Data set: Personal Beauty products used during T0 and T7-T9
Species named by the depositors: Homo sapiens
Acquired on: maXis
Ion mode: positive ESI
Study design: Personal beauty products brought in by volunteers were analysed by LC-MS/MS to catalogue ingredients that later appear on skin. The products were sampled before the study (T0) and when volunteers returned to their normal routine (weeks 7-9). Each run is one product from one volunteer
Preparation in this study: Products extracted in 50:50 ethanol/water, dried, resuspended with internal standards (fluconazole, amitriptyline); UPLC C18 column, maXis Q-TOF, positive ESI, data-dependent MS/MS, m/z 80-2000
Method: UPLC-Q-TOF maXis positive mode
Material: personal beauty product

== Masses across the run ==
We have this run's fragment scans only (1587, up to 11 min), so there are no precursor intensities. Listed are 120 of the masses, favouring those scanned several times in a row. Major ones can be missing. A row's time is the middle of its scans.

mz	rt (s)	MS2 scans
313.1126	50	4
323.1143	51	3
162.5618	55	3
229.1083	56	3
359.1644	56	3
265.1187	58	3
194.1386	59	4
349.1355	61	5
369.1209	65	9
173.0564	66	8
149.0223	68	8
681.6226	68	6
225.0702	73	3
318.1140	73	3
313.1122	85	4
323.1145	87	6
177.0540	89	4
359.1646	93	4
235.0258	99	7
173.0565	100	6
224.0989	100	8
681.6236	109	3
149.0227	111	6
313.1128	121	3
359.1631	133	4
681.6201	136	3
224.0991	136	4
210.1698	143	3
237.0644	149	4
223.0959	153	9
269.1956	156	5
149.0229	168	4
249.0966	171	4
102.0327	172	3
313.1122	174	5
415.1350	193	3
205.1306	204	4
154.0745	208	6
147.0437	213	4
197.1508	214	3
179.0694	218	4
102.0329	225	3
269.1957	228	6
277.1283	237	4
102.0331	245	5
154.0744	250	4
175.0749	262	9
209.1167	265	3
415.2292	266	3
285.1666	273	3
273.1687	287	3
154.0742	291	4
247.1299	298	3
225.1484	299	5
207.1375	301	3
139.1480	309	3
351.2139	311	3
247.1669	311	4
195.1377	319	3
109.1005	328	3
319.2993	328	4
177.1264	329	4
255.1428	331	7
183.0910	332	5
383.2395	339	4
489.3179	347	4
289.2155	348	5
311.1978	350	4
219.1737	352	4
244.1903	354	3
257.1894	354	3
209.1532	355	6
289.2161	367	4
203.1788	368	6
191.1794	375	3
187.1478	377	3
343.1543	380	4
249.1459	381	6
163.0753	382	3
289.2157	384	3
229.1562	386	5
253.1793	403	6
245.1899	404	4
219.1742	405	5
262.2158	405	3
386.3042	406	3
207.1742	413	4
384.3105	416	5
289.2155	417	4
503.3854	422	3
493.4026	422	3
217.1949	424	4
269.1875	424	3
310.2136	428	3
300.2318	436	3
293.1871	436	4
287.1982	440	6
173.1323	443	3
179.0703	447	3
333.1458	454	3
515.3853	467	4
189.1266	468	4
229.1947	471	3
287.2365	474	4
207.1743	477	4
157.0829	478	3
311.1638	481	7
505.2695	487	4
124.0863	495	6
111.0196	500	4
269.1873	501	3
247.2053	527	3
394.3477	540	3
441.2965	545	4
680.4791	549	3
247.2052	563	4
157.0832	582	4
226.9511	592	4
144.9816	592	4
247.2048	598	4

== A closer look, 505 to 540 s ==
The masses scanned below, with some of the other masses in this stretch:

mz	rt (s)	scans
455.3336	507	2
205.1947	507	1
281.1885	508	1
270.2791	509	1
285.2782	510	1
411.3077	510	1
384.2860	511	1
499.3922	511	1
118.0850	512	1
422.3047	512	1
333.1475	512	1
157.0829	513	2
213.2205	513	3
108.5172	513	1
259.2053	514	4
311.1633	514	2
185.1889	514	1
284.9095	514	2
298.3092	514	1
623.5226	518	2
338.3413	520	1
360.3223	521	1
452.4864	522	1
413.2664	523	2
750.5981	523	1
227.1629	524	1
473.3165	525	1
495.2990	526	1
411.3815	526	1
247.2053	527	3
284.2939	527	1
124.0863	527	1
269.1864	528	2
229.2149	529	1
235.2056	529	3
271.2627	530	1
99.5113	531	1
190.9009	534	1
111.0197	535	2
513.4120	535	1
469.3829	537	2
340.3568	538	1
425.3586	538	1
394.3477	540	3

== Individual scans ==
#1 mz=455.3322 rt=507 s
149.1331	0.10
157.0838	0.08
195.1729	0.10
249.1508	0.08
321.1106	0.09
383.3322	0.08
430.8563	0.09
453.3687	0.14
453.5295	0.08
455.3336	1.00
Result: Ion formula probably C24H48NaO6+. This ion alone may not settle the call.

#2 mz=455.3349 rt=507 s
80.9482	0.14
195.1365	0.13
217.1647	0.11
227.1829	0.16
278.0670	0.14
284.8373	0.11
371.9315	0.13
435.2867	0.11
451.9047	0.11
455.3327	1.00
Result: Unknown.

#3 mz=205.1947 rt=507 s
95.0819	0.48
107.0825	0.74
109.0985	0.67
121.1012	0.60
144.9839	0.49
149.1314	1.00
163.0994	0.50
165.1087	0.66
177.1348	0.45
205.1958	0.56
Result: The ion is C15H25+. Some main peaks are unassigned, so the spectrum may be mixed.

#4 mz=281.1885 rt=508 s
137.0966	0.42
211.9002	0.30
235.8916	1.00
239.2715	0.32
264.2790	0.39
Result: The ion is C18H26NaO+. This ion alone may not settle the call. Some main peaks are unassigned, so the spectrum may be mixed.

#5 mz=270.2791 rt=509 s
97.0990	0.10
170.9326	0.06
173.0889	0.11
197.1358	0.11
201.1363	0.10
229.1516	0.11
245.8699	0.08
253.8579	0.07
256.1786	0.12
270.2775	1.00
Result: Ion formula probably C17H36NO+. A better scan would help confirm this.

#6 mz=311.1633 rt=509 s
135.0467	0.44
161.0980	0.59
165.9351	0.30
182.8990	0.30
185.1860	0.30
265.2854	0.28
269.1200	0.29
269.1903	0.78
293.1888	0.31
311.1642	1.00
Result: The ion is C20H23O3+. A better scan would help confirm this. Some main peaks are unassigned, so the spectrum may be mixed.

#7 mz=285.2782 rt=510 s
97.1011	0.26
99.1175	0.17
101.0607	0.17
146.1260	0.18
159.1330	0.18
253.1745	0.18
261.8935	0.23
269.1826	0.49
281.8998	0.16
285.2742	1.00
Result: By mass alone: 101.0607 C5H9O2+, 99.1175 C7H15+, 97.1011 C7H13+.

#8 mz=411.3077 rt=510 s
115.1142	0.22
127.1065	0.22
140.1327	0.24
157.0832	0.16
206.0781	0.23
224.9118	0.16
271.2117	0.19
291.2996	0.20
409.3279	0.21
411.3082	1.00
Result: Ion formula probably C22H44NaO5+. This ion alone may not settle the call. Some main peaks are unassigned, so the spectrum may be mixed.

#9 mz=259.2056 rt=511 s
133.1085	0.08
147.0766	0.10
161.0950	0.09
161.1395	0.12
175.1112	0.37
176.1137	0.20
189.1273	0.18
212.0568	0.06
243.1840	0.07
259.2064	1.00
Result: Tentatively Tonalide, CC(=O)c1cc2c(cc1C)C(C)(C)C(C)CC2(C)C (C18H26O, [M+H]+).

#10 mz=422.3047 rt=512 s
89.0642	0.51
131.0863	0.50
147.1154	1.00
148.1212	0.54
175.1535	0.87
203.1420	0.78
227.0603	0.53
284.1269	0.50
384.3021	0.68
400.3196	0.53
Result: Ion formula probably C28H40NO2+. A better scan would help confirm this. Some main peaks are unassigned, so the spectrum may be mixed.

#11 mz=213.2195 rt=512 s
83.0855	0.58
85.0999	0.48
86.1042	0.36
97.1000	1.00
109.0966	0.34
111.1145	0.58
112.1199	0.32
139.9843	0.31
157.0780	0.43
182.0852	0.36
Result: By mass alone: 97.1000 C7H13+, 85.0999 C6H13+, 83.0855 C6H11+.

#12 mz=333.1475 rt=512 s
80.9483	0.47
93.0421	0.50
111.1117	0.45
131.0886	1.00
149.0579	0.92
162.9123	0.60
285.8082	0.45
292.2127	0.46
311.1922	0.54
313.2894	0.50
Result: The ion is C20H22NaO3+. This ion alone may not settle the call. Some main peaks are unassigned, so the spectrum may be mixed.

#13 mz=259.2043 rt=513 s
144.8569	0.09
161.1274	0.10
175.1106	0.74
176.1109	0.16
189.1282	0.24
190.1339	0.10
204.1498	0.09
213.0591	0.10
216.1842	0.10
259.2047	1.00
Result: C18H27O+; most likely C18H26O as [M+H]+. No structure assigned. (p = 0.85).
Assigned peaks:
  m/z 259.2047 C18H27O+ precursor
  m/z 189.1282 C13H17O+ loss of C5H10
  m/z 175.1106 C12H15O+ loss of C6H12
Possible structures for C18H26O [M+H]+ (probability):
  Tonalide, CC(=O)c1cc2c(cc1C)C(C)(C)C(C)CC2(C)C (32%)
  Versalide, CCc1cc2c(cc1C(C)=O)C(C)(C)CCC2(C)C (4%)
  none of these (64%)

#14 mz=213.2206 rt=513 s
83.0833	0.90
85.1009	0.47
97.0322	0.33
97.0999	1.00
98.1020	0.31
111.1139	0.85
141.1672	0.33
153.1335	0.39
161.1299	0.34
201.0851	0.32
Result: By mass alone: 97.0999 C7H13+, 85.1009 C6H13+.

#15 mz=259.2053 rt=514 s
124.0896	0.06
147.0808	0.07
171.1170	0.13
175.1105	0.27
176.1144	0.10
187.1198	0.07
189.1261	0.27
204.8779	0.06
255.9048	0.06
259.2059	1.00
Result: Tentatively Tonalide, CC(=O)c1cc2c(cc1C)C(C)(C)C(C)CC2(C)C (C18H26O, [M+H]+).

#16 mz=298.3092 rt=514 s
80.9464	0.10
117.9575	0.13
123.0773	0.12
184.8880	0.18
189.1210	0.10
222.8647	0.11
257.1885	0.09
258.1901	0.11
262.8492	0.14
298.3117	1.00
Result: Ion formula probably C19H40NO+. A better scan would help confirm this.

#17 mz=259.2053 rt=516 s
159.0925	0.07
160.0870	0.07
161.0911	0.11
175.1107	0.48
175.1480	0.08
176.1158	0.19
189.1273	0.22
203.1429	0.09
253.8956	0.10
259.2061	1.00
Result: C18H27O+; most likely C18H26O as [M+H]+. No structure assigned. (p = 0.94).
Assigned peaks:
  m/z 259.2061 C18H27O+ precursor
  m/z 203.1429 C14H19O+ loss of C4H8
  m/z 189.1273 C13H17O+ loss of C5H10
  m/z 175.1480 C13H19+ loss of C5H8O
  m/z 175.1107 C12H15O+ loss of C6H12
Possible structures for C18H26O [M+H]+ (probability):
  Tonalide, CC(=O)c1cc2c(cc1C)C(C)(C)C(C)CC2(C)C (32%)
  Versalide, CCc1cc2c(cc1C(C)=O)C(C)(C)CCC2(C)C (10%)
  1-(2-ethyl-1,1,3,3,6-pentamethyl-2H-inden-5-yl)ethanone, CCC1C(C)(C)c2cc(C)c(C(C)=O)cc2C1(C)C (4%)
  none of these (54%)

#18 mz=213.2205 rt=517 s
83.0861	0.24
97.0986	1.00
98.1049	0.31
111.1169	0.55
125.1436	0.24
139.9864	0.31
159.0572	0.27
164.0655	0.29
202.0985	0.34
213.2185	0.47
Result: By mass alone: 111.1169 C8H15+, 83.0861 C6H11+.

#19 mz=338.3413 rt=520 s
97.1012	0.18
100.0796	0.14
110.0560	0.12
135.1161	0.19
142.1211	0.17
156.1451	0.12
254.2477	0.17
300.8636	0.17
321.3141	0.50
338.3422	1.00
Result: Ion formula probably C22H44NO+.

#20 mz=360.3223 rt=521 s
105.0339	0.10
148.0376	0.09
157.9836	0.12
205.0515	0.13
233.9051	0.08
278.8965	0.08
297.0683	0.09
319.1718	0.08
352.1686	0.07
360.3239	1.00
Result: Ion formula probably C22H43NNaO+. This ion alone may not settle the call.

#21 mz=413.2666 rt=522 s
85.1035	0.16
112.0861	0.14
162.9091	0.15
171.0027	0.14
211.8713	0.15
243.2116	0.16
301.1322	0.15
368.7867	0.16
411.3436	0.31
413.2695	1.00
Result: The ion is C24H38NaO4+. A better scan would help confirm this. Some main peaks are unassigned, so the spectrum may be mixed.

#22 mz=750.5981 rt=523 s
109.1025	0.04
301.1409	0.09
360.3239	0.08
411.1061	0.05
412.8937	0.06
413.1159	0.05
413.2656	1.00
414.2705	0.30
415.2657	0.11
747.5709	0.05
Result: Tentative formulas, best first: C41H85NO8P+ 0.26.

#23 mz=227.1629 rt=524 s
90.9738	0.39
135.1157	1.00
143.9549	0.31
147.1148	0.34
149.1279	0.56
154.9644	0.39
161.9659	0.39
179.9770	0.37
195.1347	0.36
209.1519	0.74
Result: The ion is C13H23O3+. A better scan would help confirm this. Some main peaks are unassigned, so the spectrum may be mixed.

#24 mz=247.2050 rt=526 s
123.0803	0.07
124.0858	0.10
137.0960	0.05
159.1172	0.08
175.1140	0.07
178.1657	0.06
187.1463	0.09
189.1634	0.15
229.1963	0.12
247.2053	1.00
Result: Ion formula probably C17H27O+.

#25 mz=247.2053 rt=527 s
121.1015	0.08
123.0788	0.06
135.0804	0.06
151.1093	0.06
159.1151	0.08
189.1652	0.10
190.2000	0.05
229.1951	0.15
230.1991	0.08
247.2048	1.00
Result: The ion is C17H27O+.

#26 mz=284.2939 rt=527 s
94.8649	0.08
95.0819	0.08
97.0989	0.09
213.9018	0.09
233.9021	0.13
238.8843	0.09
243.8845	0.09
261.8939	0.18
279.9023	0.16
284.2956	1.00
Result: Ion formula probably C18H38NO+.

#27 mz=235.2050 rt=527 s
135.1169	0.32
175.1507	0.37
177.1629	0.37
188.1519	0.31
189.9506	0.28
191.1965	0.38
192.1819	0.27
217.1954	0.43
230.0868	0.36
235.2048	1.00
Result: Neutral losses: H2O to 217.1954. By mass alone: 135.1169 C10H15+.

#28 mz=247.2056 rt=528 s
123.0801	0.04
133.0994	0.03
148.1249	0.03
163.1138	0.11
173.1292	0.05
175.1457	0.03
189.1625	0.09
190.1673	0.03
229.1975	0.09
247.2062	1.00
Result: The ion is C17H27O+.

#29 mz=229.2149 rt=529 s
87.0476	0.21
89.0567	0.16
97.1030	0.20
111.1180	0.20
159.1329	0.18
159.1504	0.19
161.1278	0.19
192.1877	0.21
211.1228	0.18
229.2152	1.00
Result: Ion formula probably C14H29O2+. A better scan would help confirm this. Some main peaks are unassigned, so the spectrum may be mixed.

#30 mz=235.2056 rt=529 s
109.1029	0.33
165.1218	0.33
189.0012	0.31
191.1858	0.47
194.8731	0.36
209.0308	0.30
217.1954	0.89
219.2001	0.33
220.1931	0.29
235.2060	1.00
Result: Ion formula probably C16H27O+. Some main peaks are unassigned, so the spectrum may be mixed.

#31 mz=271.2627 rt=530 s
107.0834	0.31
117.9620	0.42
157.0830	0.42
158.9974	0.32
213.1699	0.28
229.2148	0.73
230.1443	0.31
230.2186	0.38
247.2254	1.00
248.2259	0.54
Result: Ion formula probably C17H35O2+. Some main peaks are unassigned, so the spectrum may be mixed.

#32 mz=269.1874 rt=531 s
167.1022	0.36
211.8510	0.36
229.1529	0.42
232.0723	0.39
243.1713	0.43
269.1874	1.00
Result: The ion is C17H26NaO+. This ion alone may not settle the call.

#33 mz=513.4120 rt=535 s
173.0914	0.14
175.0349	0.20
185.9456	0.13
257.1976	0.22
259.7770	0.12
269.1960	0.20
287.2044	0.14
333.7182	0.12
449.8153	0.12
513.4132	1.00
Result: The ion is C28H58NaO6+. This ion alone may not settle the call. Some main peaks are unassigned, so the spectrum may be mixed.

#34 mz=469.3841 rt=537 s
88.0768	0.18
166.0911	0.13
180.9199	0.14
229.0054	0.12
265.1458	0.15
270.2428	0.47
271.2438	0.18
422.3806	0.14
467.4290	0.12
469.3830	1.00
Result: The ion is C26H54NaO5+. This ion alone may not settle the call. Some main peaks are unassigned, so the spectrum may be mixed.

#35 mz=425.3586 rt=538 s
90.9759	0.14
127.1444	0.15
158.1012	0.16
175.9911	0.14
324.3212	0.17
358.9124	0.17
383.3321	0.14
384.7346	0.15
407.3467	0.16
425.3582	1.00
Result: Ion formula probably C24H50NaO4+. This ion alone may not settle the call. Some main peaks are unassigned, so the spectrum may be mixed.

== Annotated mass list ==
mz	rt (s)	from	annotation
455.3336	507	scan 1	tentatively C24H48NaO6+, in a PEG-type series, so probably a contaminant
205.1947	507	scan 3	probably C15H25+ (the spectrum may be mixed)
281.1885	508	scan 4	probably C18H26NaO+ (the spectrum may be mixed)
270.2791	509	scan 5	tentatively C17H36NO+
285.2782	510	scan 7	unlabelled
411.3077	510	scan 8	tentatively C22H44NaO5+ (the spectrum may be mixed), in a PEG-type series, so probably a contaminant
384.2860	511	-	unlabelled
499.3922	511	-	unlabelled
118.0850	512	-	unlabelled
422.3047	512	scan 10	tentatively C28H40NO2+ (the spectrum may be mixed)
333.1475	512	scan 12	probably C20H22NaO3+ (the spectrum may be mixed)
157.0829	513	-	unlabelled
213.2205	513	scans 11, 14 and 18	unlabelled
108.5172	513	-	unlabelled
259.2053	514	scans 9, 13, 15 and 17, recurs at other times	tentatively Tonalide, C18H26O [M+H]+ (perhaps background, or a peak's tail)
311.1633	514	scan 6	probably C20H23O3+ (the spectrum may be mixed)
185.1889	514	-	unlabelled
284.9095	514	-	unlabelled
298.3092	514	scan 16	tentatively C19H40NO+
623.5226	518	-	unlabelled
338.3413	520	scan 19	tentatively C22H44NO+
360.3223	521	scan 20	tentatively C22H43NNaO+
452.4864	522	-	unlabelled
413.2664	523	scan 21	probably C24H38NaO4+ (the spectrum may be mixed)
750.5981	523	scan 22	unlabelled
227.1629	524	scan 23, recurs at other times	probably C13H23O3+ (the spectrum may be mixed) (perhaps background, or a peak's tail)
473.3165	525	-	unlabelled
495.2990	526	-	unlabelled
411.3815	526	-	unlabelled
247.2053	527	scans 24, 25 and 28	tentatively C17H27O+
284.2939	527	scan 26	tentatively C18H38NO+
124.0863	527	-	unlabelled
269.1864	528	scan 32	probably C17H26NaO+
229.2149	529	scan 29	tentatively C14H29O2+ (the spectrum may be mixed)
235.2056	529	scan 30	tentatively C16H27O+ (the spectrum may be mixed)
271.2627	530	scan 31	tentatively C17H35O2+ (the spectrum may be mixed)
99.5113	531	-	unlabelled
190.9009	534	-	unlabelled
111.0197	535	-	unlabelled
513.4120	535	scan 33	probably C28H58NaO6+ (the spectrum may be mixed)
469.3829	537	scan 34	probably C26H54NaO5+ (the spectrum may be mixed)
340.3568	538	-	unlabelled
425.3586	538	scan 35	tentatively C24H50NaO4+ (the spectrum may be mixed)
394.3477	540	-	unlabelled